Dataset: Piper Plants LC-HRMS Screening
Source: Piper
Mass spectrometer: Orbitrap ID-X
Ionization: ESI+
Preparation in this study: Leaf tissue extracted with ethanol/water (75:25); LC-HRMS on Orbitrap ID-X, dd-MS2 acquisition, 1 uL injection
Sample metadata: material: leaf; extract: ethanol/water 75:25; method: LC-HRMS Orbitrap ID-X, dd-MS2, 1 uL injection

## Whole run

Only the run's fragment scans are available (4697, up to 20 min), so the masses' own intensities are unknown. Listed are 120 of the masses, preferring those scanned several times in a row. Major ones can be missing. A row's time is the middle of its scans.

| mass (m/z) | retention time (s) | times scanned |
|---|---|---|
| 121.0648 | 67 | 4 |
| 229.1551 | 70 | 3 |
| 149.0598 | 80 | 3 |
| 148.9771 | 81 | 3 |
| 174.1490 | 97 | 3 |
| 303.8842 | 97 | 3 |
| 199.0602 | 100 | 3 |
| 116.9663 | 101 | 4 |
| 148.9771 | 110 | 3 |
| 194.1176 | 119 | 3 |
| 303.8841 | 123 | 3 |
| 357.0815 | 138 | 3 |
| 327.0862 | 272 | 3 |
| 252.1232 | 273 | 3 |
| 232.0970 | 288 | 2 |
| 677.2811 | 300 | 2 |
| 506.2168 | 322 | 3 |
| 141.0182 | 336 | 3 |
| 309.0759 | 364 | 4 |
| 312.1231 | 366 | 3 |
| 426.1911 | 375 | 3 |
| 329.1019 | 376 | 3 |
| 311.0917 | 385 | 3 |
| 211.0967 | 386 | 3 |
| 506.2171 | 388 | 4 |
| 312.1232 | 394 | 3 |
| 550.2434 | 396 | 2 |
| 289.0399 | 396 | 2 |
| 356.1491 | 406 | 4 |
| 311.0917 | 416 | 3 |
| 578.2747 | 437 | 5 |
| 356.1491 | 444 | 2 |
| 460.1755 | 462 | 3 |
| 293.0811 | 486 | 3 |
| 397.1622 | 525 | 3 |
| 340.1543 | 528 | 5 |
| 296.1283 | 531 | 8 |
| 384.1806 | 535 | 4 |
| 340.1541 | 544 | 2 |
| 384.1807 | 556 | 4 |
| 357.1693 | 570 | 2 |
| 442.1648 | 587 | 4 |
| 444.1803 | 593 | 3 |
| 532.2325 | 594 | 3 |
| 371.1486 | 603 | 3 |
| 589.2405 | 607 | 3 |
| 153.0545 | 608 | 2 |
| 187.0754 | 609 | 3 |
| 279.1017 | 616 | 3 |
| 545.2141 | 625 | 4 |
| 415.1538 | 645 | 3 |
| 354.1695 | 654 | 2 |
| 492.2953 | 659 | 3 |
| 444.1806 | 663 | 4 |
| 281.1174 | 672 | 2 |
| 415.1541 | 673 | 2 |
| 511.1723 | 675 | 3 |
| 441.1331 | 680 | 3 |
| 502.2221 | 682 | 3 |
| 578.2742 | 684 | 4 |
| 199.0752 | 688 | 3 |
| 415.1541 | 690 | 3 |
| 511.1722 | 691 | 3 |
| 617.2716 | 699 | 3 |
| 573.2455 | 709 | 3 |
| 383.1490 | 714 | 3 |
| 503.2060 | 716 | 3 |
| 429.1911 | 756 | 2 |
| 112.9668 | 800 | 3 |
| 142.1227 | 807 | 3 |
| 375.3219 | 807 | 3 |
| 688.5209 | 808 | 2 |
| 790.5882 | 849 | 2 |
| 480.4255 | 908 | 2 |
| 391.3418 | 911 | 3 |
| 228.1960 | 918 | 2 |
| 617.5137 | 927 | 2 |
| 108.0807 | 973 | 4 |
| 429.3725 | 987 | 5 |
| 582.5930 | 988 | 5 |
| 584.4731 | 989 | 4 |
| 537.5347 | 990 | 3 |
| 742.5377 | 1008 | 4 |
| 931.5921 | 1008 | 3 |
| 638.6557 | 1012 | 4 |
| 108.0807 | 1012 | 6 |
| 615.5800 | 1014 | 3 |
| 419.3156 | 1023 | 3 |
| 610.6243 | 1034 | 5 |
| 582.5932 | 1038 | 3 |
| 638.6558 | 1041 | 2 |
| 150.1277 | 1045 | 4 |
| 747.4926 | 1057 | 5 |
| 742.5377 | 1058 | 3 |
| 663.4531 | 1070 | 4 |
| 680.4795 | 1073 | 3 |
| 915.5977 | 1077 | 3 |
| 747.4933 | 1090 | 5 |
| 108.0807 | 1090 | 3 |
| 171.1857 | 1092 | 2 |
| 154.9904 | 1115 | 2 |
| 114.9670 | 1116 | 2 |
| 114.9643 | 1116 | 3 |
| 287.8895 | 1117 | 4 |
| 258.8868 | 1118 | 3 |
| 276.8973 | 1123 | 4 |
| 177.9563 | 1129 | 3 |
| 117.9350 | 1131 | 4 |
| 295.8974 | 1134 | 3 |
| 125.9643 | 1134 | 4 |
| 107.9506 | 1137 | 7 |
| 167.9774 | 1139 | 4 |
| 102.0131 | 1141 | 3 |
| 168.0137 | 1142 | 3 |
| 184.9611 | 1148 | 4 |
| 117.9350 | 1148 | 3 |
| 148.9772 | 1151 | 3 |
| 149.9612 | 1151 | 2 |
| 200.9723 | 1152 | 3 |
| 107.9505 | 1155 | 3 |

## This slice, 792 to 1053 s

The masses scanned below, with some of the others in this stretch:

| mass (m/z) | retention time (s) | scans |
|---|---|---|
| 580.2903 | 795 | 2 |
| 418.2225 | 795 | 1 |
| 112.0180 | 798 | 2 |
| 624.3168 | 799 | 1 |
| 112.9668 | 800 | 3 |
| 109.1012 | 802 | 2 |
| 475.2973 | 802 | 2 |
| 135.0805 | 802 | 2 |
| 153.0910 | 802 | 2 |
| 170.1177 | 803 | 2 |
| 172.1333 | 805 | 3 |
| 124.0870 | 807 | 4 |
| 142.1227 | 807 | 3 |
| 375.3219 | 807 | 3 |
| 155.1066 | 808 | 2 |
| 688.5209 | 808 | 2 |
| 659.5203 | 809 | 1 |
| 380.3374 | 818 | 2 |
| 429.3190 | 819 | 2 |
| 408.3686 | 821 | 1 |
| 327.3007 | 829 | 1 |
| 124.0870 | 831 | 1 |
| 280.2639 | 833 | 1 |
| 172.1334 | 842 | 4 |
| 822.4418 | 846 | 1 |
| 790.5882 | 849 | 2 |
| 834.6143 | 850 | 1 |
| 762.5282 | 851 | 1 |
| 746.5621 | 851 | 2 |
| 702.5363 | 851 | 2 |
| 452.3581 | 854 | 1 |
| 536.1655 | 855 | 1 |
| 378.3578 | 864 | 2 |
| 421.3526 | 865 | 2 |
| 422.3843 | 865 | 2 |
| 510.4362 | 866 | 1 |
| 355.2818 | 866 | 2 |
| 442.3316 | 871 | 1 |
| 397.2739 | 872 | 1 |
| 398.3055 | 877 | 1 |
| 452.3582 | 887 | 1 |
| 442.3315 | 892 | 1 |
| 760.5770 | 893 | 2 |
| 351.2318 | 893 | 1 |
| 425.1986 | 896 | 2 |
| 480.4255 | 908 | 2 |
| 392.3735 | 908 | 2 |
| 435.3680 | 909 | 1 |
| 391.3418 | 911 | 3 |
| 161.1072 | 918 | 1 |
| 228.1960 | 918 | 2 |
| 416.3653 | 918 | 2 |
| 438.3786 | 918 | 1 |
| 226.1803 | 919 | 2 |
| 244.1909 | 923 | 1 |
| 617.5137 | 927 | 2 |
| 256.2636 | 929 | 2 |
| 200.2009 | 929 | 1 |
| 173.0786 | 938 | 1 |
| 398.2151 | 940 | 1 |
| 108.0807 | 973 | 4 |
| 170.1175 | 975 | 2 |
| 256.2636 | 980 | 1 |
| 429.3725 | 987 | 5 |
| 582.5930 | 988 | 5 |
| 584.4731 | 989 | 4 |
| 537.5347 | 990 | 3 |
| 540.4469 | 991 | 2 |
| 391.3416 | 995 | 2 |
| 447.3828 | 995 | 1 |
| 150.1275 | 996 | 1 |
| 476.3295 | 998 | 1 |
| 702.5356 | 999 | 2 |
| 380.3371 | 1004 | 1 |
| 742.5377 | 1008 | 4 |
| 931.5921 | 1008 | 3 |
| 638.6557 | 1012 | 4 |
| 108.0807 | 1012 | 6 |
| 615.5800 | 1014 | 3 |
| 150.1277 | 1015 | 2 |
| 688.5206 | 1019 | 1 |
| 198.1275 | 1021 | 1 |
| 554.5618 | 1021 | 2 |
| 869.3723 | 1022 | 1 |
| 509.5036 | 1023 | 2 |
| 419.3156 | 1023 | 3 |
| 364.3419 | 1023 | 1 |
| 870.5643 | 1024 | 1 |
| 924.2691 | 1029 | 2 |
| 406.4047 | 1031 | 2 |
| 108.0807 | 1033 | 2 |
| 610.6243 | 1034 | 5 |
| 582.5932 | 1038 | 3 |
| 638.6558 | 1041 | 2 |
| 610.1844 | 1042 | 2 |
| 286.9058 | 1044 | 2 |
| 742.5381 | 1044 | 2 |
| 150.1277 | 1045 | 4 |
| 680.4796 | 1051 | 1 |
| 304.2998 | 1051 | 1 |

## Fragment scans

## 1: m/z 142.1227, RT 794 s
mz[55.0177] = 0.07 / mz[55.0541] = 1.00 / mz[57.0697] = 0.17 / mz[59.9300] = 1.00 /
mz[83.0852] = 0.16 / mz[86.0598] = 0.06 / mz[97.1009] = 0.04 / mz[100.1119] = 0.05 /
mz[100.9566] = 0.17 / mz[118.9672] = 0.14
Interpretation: Composition C8H16NO+; not identified further.
Assigned peaks:
  55.0177 C3H3O+ loss of C5H13N
  55.0541 C4H7+ loss of C4H9NO
  57.0697 C4H9+ loss of C4H7NO
  83.0852 C6H11+ loss of C2H5NO
  86.0598 C4H8NO+ loss of C4H8
  97.1009 C7H13+ loss of CH3NO
  100.1119 C6H14N+ loss of C2H2O

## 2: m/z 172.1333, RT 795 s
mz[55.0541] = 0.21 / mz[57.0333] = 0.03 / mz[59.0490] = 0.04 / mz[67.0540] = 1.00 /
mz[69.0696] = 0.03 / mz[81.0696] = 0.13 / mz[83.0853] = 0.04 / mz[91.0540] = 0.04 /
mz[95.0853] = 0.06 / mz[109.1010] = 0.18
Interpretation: Composition C9H18NO2+; not identified further.
Assigned peaks:
  55.0541 C4H7+
  67.0540 C5H7+
  81.0696 C6H9+ loss of C3H9NO2
  95.0853 C7H11+ loss of C2H7NO2
  109.1010 C8H13+ loss of CH5NO2

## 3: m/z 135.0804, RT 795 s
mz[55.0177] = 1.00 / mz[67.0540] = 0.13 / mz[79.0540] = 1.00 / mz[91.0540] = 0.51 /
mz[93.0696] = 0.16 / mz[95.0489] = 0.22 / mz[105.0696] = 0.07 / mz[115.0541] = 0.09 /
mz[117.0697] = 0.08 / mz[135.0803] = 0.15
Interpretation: Composition C9H11O+; not identified further.
Assigned peaks:
  55.0177 C3H3O+ loss of C6H8
  67.0540 C5H7+ loss of C4H4O
  79.0540 C6H7+ loss of C3H4O
  91.0540 C7H7+ loss of C2H4O
  93.0696 C7H9+ loss of C2H2O
  95.0489 C6H7O+ loss of C3H4
  105.0696 C8H9+ loss of CH2O
  117.0697 C9H9+ loss of H2O
  135.0803 precursor

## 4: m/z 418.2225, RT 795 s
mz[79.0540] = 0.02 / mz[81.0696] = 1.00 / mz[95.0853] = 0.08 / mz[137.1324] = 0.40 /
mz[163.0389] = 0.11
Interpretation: Composition C23H32NO6+; not identified further.
Assigned peaks:
  81.0696 C6H9+
  95.0853 C7H11+
  137.1324 C10H17+
  163.0389 C9H7O3+

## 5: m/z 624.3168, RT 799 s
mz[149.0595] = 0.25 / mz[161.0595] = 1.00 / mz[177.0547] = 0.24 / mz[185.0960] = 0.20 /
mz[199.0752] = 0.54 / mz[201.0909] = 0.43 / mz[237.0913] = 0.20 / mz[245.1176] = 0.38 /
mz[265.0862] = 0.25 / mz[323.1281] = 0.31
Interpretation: Composition C35H46NO9+; not identified further.
Assigned peaks:
  149.0595 C9H9O2+
  161.0595 C10H9O2+
  177.0547 C10H9O3+
  185.0960 C13H13O+
  199.0752 C13H11O2+
  201.0909 C13H13O2+
  237.0913 C16H13O2+
  245.1176 C15H17O3+
  265.0862 C17H13O3+
  323.1281 C20H19O4+

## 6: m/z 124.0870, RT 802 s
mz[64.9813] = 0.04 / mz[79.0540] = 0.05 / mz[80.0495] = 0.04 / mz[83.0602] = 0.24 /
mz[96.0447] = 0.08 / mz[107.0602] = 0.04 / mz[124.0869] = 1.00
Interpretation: Composition C6H10N3+; not identified further.
Assigned peaks:
  80.0495 C5H6N+ loss of CH4N2
  83.0602 C4H7N2+ loss of C2H3N
  107.0602 C6H7N2+ loss of NH3
  124.0869 precursor

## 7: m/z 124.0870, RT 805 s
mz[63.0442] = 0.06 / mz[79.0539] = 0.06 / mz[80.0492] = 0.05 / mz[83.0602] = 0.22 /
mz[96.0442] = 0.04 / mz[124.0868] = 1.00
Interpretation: Composition C6H10N3+; not identified further.
Assigned peaks:
  80.0492 C5H6N+ loss of CH4N2
  83.0602 C4H7N2+ loss of C2H3N
  124.0868 precursor

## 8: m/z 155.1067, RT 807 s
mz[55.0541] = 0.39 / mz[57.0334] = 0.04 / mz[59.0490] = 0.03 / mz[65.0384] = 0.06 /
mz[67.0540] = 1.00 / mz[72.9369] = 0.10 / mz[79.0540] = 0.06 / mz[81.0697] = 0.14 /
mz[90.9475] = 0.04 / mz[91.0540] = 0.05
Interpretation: Composition C9H15O2+; not identified further.
Assigned peaks:
  55.0541 C4H7+
  65.0384 C5H5+ loss of C4H10O2
  67.0540 C5H7+ loss of C4H8O2
  79.0540 C6H7+ loss of C3H8O2
  81.0697 C6H9+ loss of C3H6O2
  91.0540 C7H7+

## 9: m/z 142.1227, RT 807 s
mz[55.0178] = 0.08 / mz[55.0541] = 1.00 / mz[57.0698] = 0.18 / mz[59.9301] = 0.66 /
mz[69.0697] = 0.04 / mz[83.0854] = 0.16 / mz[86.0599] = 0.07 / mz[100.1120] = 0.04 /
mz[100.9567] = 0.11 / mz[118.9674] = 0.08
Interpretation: Composition C8H16NO+; not identified further.
Assigned peaks:
  55.0178 C3H3O+ loss of C5H13N
  55.0541 C4H7+ loss of C4H9NO
  57.0698 C4H9+ loss of C4H7NO
  69.0697 C5H9+ loss of C3H7NO
  83.0854 C6H11+ loss of C2H5NO
  86.0599 C4H8NO+ loss of C4H8
  100.1120 C6H14N+ loss of C2H2O

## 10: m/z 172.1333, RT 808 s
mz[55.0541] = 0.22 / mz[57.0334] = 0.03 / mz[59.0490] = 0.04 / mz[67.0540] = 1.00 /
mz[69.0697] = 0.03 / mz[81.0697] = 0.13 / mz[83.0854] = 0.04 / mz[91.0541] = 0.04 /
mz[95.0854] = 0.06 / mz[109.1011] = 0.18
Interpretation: Composition C9H18NO2+; not identified further.
Assigned peaks:
  55.0541 C4H7+
  59.0490 C3H7O+
  67.0540 C5H7+
  81.0697 C6H9+ loss of C3H9NO2
  95.0854 C7H11+ loss of C2H7NO2
  109.1011 C8H13+ loss of CH5NO2

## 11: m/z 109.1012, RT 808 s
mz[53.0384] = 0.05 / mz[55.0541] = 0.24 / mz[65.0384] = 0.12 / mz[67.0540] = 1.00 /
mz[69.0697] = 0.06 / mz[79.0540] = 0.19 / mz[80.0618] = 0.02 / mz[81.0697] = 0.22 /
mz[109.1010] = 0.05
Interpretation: Composition C8H13+; not identified further.
Assigned peaks:
  53.0384 C4H5+ loss of C4H8
  55.0541 C4H7+ loss of C4H6
  65.0384 C5H5+ loss of C3H8
  67.0540 C5H7+ loss of C3H6
  69.0697 C5H9+ loss of C3H4
  79.0540 C6H7+ loss of C2H6
  81.0697 C6H9+ loss of C2H4
  109.1010 precursor

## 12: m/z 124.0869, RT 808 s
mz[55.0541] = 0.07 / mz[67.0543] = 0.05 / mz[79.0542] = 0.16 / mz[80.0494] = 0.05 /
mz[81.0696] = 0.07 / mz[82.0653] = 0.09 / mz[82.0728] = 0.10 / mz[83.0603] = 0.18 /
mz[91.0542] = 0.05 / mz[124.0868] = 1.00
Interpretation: Composition C6H10N3+; not identified further.
Assigned peaks:
  55.0541 C4H7+ loss of C2H3N3
  67.0543 C5H7+ loss of CH3N3
  80.0494 C5H6N+ loss of CH4N2
  82.0653 C5H8N+ loss of CH2N2
  83.0603 C4H7N2+ loss of C2H3N
  124.0868 precursor

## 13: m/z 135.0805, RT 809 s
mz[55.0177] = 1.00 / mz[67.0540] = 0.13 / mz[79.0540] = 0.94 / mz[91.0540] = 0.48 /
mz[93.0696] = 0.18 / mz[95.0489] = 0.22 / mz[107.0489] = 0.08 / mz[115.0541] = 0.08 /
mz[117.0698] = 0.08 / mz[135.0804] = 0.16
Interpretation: Composition C9H11O+; not identified further.
Assigned peaks:
  55.0177 C3H3O+ loss of C6H8
  67.0540 C5H7+ loss of C4H4O
  79.0540 C6H7+ loss of C3H4O
  91.0540 C7H7+ loss of C2H4O
  93.0696 C7H9+ loss of C2H2O
  95.0489 C6H7O+ loss of C3H4
  107.0489 C7H7O+ loss of C2H4
  117.0698 C9H9+ loss of H2O
  135.0804 precursor

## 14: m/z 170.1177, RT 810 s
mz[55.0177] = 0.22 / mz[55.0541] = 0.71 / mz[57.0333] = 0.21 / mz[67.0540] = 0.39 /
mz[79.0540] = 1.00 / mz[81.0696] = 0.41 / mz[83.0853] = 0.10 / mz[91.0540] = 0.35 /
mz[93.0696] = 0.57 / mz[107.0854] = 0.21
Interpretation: Composition C9H16NO2+; not identified further.
Assigned peaks:
  55.0177 C3H3O+
  55.0541 C4H7+
  57.0333 C3H5O+
  67.0540 C5H7+
  79.0540 C6H7+ loss of C3H9NO2
  81.0696 C6H9+ loss of C3H7NO2
  83.0853 C6H11+ loss of C3H5NO2
  91.0540 C7H7+
  93.0696 C7H9+ loss of C2H7NO2
  107.0854 C8H11+ loss of CH5NO2

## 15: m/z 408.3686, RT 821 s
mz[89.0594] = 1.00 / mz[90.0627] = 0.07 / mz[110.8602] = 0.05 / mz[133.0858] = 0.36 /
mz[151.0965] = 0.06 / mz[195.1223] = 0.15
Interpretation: Tentatively 2-[2-[2-(2-tetradecoxyethoxy)ethoxy]ethoxy]ethanol, CCCCCCCCCCCCCCOCCOCCOCCOCCO or a related isomer (C22H46O5, [M+NH4]+).
Assigned peaks:
  151.0965 C6H15O4+
  195.1223 C8H19O5+

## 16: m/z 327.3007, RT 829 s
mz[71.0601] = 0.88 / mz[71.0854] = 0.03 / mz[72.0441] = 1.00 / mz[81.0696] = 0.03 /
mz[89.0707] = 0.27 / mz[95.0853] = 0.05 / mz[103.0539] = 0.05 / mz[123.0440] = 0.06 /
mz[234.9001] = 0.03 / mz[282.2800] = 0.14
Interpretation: Ion C19H39N2O2+, likely [M+H]+ of C19H38N2O2; structure open.
Possible structures for C19H38N2O2 [M+H]+ (probability):
  CCCCCCCCCCCCCCCC(=O)NCCNC=O (in silico): 0.07
  N-(3-amino-3-oxopropyl)hexadecanamide, CCCCCCCCCCCCCCCC(=O)NCCC(N)=O: 0.04
  other: 0.89
Assigned peaks:
  71.0601 C3H7N2+
  72.0441 C3H6NO+
  89.0707 C3H9N2O+
  95.0853 C7H11+
  103.0539 C8H7+
  123.0440 C7H7O2+

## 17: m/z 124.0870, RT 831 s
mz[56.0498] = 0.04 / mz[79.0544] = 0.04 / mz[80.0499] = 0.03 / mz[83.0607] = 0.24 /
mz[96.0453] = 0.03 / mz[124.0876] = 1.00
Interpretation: Composition C6H10N3+; not identified further.
Assigned peaks:
  56.0498 C3H6N+ loss of C3H4N2
  80.0499 C5H6N+ loss of CH4N2
  83.0607 C4H7N2+ loss of C2H3N
  124.0876 precursor

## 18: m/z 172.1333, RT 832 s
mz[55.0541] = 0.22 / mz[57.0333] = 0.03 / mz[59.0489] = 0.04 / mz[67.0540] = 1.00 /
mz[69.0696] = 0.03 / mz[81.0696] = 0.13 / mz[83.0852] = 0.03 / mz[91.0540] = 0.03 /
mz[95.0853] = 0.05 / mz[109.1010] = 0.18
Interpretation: Composition C9H18NO2+; not identified further.
Assigned peaks:
  55.0541 C4H7+
  67.0540 C5H7+
  81.0696 C6H9+ loss of C3H9NO2
  95.0853 C7H11+ loss of C2H7NO2
  109.1010 C8H13+ loss of CH5NO2

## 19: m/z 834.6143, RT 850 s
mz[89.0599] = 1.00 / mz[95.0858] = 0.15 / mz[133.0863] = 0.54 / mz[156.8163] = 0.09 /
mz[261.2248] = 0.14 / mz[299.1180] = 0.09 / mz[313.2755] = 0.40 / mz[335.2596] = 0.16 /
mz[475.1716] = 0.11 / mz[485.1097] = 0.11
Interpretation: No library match. No confident formula. Fragments with one fitting formula: 95.0858 C7H11+, 89.0599 C4H9O2+.

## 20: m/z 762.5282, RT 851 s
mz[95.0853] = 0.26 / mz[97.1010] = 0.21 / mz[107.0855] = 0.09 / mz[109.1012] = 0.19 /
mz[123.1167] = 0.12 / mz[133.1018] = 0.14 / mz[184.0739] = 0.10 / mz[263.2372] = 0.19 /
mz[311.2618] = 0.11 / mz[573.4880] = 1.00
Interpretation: Lipid: PG 34:3 (C40H73O10P, [M+NH4]+). Sum composition; the individual chains are not resolved.
Assigned peaks:
  95.0853 C7H11+
  97.1010 C7H13+
  107.0855 C8H11+
  109.1012 C8H13+
  123.1167 C9H15+
  133.1018 C10H13+
  263.2372 C18H31O+
  573.4880 C37H65O4+

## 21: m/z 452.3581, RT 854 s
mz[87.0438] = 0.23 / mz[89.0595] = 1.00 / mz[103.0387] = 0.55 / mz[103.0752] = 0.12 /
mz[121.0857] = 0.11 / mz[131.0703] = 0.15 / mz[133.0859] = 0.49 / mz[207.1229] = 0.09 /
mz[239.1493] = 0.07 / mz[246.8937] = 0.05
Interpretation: Ion C23H50NO7+, likely [M+NH4]+ of C23H46O7; structure open.
Possible structures for C23H46O7 [M+NH4]+ (probability):
  C=CCCCCCCCCCOCCOCCOCCOCCOCCOCCO: 0.11
  CCCCCCCCCCCCC(=O)OCCOCCOCCOCCOCCO (in silico): 0.05
  other: 0.84
Assigned peaks:
  87.0438 C4H7O2+
  89.0595 C4H9O2+
  103.0387 C4H7O3+
  103.0752 C5H11O2+
  121.0857 C5H13O3+
  131.0703 C6H11O3+
  133.0859 C6H13O3+
  207.1229 C9H19O5+
  239.1493 C10H23O6+

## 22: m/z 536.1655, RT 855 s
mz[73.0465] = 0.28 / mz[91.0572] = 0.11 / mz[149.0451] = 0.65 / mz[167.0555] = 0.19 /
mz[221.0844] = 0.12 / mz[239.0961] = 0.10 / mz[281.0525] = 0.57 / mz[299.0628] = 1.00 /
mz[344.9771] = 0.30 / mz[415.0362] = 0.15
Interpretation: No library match. No confident formula. Fragments with one fitting formula: 167.0555 C6H7N4O2+, 149.0451 C6H5N4O+.

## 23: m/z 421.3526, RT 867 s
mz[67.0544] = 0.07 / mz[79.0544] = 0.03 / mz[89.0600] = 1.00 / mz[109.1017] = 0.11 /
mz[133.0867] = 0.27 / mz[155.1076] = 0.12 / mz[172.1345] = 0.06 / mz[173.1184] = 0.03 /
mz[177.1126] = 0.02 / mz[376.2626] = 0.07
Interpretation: Ion C23H49O6+, likely [M+H]+ of C23H48O6; structure open.
Possible structures for C23H48O6 [M+H]+ (probability):
  2-[2-[2-[2-(2-tridecoxyethoxy)ethoxy]ethoxy]ethoxy]ethanol, CCCCCCCCCCCCCOCCOCCOCCOCCOCCO: 0.24
  other: 0.76
Assigned peaks:
  67.0544 C5H7+
  109.1017 C8H13+

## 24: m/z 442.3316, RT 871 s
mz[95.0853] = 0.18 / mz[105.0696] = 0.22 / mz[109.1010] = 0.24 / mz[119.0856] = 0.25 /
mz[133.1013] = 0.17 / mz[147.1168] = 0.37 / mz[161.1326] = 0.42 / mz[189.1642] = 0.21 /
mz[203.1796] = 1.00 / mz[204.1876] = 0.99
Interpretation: Ion C28H44NO3+, likely [M+NH4]+ of C28H40O3; structure open.
Assigned peaks:
  95.0853 C7H11+
  105.0696 C8H9+
  109.1010 C8H13+
  119.0856 C9H11+
  133.1013 C10H13+
  147.1168 C11H15+
  161.1326 C12H17+
  189.1642 C14H21+
  203.1796 C15H23+
  204.1876 C15H24+•

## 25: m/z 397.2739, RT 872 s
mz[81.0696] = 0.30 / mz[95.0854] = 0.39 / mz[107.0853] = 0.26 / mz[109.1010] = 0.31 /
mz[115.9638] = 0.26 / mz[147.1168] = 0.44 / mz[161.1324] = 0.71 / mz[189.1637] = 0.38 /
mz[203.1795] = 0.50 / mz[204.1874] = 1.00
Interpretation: Best ion formula, uncertain: C26H37O3+.
Assigned peaks:
  81.0696 C6H9+
  95.0854 C7H11+
  107.0853 C8H11+
  109.1010 C8H13+
  147.1168 C11H15+
  161.1324 C12H17+
  189.1637 C14H21+
  203.1795 C15H23+
  204.1874 C15H24+•

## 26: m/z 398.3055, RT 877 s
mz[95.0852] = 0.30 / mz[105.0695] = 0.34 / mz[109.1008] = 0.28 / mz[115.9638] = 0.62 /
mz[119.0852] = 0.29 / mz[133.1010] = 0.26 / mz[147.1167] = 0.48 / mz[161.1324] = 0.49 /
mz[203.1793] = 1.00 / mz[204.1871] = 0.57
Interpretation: Composition C26H40NO2+; not identified further.
Assigned peaks:
  95.0852 C7H11+
  105.0695 C8H9+
  109.1008 C8H13+
  119.0852 C9H11+
  133.1010 C10H13+
  147.1167 C11H15+
  161.1324 C12H17+
  203.1793 C15H23+
  204.1871 C15H24+•

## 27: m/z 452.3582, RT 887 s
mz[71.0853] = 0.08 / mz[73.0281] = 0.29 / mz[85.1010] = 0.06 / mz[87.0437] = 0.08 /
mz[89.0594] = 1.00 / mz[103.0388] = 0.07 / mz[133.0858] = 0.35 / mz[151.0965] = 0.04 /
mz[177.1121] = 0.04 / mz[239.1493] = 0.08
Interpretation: Ion C23H50NO7+, likely [M+NH4]+ of C23H46O7; structure open.
Possible structures for C23H46O7 [M+NH4]+ (probability):
  C=CCCCCCCCCCOCCOCCOCCOCCOCCOCCO: 0.09
  CCCCCCCCCCCCC(=O)OCCOCCOCCOCCOCCO (in silico): 0.05
  other: 0.86
Assigned peaks:
  71.0853 C5H11+
  73.0281 C3H5O2+
  85.1010 C6H13+
  87.0437 C4H7O2+
  89.0594 C4H9O2+
  103.0388 C4H7O3+
  133.0858 C6H13O3+
  239.1493 C10H23O6+

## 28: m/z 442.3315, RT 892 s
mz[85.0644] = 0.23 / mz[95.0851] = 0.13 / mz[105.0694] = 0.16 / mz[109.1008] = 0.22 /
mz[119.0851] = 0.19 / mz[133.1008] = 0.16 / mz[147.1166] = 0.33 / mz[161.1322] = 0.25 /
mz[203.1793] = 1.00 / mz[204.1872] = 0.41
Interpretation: Ion C28H44NO3+, likely [M+NH4]+ of C28H40O3; structure open.
Assigned peaks:
  85.0644 C5H9O+
  95.0851 C7H11+
  105.0694 C8H9+
  109.1008 C8H13+
  119.0851 C9H11+
  133.1008 C10H13+
  147.1166 C11H15+
  161.1322 C12H17+
  203.1793 C15H23+
  204.1872 C15H24+•

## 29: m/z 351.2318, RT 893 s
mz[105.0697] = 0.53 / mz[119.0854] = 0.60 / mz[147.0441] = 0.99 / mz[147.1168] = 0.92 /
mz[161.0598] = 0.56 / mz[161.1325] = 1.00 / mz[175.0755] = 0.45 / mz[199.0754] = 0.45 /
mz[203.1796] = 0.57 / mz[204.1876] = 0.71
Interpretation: Best ion formula, uncertain: C24H31O2+.
Assigned peaks:
  105.0697 C8H9+
  119.0854 C9H11+
  147.0441 C9H7O2+
  147.1168 C11H15+
  161.0598 C10H9O2+
  161.1325 C12H17+
  175.0755 C11H11O2+
  199.0754 C13H11O2+
  203.1796 C15H23+
  204.1876 C15H24+•

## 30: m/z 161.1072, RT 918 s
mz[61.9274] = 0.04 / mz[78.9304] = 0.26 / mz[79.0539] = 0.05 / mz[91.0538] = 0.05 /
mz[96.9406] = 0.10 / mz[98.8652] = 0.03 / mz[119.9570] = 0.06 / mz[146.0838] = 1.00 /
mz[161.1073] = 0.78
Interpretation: Ion C10H13N2+, likely [M+H]+ of C10H12N2; structure open.
Assigned peaks:
  79.0539 C6H7+ loss of C4H6N2
  91.0538 C7H7+ loss of C3H6N2
  146.0838 C9H10N2+•
  161.1073 precursor

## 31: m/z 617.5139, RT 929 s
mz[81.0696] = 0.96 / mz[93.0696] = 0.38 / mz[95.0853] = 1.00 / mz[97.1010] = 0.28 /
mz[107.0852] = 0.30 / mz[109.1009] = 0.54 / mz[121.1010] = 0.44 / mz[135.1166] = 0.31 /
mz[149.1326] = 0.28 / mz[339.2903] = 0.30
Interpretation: Best ion formula, uncertain: C39H69O5+.
Assigned peaks:
  81.0696 C6H9+
  93.0696 C7H9+
  95.0853 C7H11+
  97.1010 C7H13+
  107.0852 C8H11+
  109.1009 C8H13+
  121.1010 C9H13+
  135.1166 C10H15+
  149.1326 C11H17+

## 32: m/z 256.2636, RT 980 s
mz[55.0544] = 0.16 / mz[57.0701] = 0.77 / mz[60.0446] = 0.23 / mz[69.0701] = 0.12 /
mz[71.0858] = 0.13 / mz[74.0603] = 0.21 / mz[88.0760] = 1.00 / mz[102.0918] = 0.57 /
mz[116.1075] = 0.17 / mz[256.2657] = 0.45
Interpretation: Likely Palmitamide, CCCCCCCCCCCCCCCC(N)=O or a close isomer (C16H33NO, [M+H]+).
Assigned peaks:
  55.0544 C4H7+
  57.0701 C4H9+
  60.0446 C2H6NO+
  69.0701 C5H9+
  71.0858 C5H11+
  74.0603 C3H8NO+
  88.0760 C4H10NO+
  102.0918 C5H12NO+
  116.1075 C6H14NO+
  256.2657 precursor

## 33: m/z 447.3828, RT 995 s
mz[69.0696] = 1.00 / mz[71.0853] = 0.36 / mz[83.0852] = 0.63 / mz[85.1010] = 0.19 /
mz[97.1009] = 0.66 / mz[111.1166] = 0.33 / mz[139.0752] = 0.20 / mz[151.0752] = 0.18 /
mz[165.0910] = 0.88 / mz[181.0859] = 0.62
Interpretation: Best ion formula, uncertain: C29H51O3+. Another ion of the same compound would help confirm this.
Assigned peaks:
  69.0696 C5H9+
  71.0853 C5H11+
  83.0852 C6H11+
  85.1010 C6H13+
  97.1009 C7H13+
  111.1166 C8H15+
  139.0752 C8H11O2+
  151.0752 C9H11O2+
  165.0910 C10H13O2+
  181.0859 C10H13O3+

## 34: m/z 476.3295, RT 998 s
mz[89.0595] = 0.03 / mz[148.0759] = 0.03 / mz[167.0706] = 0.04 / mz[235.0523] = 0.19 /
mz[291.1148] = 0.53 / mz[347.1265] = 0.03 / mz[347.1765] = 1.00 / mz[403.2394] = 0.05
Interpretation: Best ion formula, uncertain: C28H47NO3P+.
Possible structures for C28H43O3P [M+NH4]+ (probability):
  bis(2,4-ditert-butylphenyl) hydrogen phosphite, CC(C)(C)c1ccc(OP(O)Oc2ccc(C(C)(C)C)cc2C(C)(C)C)c(C(C)(C)C)c1: 0.44
  other: 0.56
Assigned peaks:
  235.0523 C12H12O3P+
  291.1148 C16H20O3P+
  347.1765 C20H28O3P+
  403.2394 C24H36O3P+ loss of C4H11N

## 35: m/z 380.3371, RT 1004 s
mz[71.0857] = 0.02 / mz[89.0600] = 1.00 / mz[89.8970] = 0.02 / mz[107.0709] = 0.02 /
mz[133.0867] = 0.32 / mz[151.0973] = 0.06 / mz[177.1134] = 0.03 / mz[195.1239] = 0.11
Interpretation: Composition C20H46NO5+; not identified further. Another ion of the same compound would help confirm this.

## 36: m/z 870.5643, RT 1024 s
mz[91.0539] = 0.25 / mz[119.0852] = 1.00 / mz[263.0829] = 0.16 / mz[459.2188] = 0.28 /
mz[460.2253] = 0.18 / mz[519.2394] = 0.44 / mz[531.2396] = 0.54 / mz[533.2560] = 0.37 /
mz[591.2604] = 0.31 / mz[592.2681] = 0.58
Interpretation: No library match. No confident formula. Fragments with one fitting formula: 119.0852 C9H11+, 91.0539 C7H7+.

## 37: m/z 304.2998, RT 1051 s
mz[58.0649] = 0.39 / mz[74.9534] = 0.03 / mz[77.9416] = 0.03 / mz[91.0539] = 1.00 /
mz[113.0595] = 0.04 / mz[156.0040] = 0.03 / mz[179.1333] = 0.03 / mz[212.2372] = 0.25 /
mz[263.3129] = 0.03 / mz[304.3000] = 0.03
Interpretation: [M]+ of C21H38N: Benzododecinium, CCCCCCCCCCCC[N+](C)(C)Cc1ccccc1, or an isomer much like it.
Possible structures for C21H38N [M]+ (probability):
  Benzododecinium, CCCCCCCCCCCC[N+](C)(C)Cc1ccccc1: 0.48
  other: 0.52
Assigned peaks:
  58.0649 C3H8N+
  91.0539 C7H7+
  212.2372 C14H30N+ loss of C7H8
  304.3000 precursor

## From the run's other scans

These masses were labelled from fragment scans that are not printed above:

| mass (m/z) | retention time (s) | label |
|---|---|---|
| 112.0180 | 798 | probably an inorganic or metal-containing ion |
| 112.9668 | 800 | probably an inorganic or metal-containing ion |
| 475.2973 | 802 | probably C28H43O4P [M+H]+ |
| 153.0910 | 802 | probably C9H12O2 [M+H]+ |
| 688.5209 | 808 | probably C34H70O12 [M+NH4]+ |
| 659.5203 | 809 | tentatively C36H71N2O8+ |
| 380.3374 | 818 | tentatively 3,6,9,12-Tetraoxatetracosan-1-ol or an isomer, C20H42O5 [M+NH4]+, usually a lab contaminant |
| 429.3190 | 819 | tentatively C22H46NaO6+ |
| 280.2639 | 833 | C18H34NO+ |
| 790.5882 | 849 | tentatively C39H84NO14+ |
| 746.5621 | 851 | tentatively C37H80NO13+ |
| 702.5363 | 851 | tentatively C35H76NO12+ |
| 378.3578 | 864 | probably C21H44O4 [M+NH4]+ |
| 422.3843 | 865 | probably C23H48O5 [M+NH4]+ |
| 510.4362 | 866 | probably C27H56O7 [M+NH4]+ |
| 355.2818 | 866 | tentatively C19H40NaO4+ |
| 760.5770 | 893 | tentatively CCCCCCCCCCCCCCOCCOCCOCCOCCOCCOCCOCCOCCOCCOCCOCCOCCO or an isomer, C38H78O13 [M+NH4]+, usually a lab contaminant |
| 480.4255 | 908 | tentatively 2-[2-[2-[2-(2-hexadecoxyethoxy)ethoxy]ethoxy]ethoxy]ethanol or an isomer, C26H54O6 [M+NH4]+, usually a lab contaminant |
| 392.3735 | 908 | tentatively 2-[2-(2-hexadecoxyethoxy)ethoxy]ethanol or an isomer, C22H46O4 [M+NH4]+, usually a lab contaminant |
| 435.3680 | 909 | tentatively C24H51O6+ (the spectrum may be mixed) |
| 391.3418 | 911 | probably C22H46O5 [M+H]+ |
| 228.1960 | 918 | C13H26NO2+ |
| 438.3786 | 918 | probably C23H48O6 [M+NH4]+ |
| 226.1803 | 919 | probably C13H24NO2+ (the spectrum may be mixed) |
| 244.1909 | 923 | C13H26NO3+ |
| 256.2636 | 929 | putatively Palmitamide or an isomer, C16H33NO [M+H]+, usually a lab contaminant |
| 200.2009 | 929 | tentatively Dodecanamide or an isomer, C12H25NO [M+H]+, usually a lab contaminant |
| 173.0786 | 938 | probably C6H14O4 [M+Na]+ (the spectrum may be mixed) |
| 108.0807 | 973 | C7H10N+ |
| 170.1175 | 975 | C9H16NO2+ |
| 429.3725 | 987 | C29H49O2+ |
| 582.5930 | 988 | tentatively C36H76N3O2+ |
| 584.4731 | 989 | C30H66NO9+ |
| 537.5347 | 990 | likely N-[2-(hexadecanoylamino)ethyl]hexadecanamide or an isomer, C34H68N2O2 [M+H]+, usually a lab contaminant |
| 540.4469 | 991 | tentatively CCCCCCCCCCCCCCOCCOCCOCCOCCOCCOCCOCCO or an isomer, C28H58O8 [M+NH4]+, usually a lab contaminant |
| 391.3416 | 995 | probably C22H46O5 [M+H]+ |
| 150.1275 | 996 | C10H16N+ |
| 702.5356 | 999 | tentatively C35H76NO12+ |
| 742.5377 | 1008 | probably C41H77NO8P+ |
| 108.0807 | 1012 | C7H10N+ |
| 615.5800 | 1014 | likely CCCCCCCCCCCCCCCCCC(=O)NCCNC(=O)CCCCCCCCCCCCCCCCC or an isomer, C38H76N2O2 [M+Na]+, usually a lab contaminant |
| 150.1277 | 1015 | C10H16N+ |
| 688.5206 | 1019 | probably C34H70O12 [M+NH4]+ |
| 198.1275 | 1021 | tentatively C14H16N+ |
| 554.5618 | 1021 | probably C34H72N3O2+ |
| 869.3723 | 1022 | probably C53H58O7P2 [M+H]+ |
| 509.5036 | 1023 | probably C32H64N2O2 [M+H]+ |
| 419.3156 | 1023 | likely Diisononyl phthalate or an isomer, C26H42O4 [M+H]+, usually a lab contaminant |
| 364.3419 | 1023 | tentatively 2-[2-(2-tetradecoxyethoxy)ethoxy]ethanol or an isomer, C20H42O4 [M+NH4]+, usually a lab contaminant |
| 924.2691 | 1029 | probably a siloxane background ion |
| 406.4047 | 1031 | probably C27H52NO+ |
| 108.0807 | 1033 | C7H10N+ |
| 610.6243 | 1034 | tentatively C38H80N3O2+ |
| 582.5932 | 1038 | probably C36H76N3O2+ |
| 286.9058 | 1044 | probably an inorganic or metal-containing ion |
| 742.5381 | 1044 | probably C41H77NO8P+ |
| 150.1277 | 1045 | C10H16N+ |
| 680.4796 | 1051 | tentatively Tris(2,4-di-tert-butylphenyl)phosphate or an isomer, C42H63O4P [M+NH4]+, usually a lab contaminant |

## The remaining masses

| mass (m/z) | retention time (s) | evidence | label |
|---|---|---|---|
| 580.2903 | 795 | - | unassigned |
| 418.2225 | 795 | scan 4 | C23H32NO6+ |
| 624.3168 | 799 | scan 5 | C35H46NO9+ |
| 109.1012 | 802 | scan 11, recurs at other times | C8H13+ (perhaps background, or a peak's tail) |
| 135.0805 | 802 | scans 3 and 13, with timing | probably [M+H-H2O]+ of the molecule that gives 153.0910 (C9H12O2) |
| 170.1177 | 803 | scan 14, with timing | probably [M+NH4]+ of the molecule that gives 153.0910 (C9H12O2) |
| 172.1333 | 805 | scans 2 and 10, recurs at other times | C9H18NO2+ (perhaps background, or a peak's tail) |
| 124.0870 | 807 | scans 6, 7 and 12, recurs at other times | C6H10N3+ (perhaps background, or a peak's tail) |
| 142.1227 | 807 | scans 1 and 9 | C8H16NO+ |
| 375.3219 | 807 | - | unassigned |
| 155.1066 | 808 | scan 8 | C9H15O2+ |
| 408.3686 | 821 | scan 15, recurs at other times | tentatively 2-[2-[2-(2-tetradecoxyethoxy)ethoxy]ethoxy]ethanol or an isomer, C22H46O5 [M+NH4]+, usually a lab contaminant (perhaps background, or a peak's tail) |
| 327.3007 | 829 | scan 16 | probably C19H38N2O2 [M+H]+ |
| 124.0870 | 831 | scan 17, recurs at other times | C6H10N3+ (perhaps background, or a peak's tail) |
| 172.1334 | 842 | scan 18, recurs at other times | C9H18NO2+ (perhaps background, or a peak's tail) |
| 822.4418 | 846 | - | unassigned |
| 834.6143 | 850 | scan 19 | unassigned |
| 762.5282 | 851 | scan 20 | PG 34:3 or its isomer BMP, C40H73O10P [M+NH4]+ |
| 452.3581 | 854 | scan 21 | probably C23H46O7 [M+NH4]+ |
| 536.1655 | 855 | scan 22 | unassigned |
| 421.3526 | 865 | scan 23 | probably C23H48O6 [M+H]+ |
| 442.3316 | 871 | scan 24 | probably C28H40O3 [M+NH4]+ |
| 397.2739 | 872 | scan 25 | tentatively C26H37O3+ |
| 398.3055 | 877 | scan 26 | C26H40NO2+ |
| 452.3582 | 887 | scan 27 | probably C23H46O7 [M+NH4]+ |
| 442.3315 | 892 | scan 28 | probably C28H40O3 [M+NH4]+ |
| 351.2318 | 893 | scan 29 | tentatively C24H31O2+ |
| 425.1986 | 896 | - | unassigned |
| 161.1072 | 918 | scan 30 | probably C10H12N2 [M+H]+ |
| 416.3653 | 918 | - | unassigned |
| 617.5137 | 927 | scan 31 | tentatively C39H69O5+ |
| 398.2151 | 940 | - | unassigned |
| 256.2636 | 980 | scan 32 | likely Palmitamide or an isomer, C16H33NO [M+H]+, usually a lab contaminant |
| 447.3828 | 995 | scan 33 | tentatively C29H51O3+ |
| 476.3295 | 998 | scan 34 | tentatively C28H47NO3P+ |
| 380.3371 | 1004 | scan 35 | probably C20H46NO5+ |
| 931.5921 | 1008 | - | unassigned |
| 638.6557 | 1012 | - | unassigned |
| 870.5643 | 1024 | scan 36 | unassigned |
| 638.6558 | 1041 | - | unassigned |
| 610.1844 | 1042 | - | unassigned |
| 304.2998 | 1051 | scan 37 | Benzododecinium or an isomer, C21H38N [M]+, usually a lab contaminant |

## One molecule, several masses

- At 802 s, 3 masses probably come from one molecule, C9H12O2: 153.0910 [M+H]+, 170.1177 [M+NH4]+ and 135.0805 [M+H-H2O]+.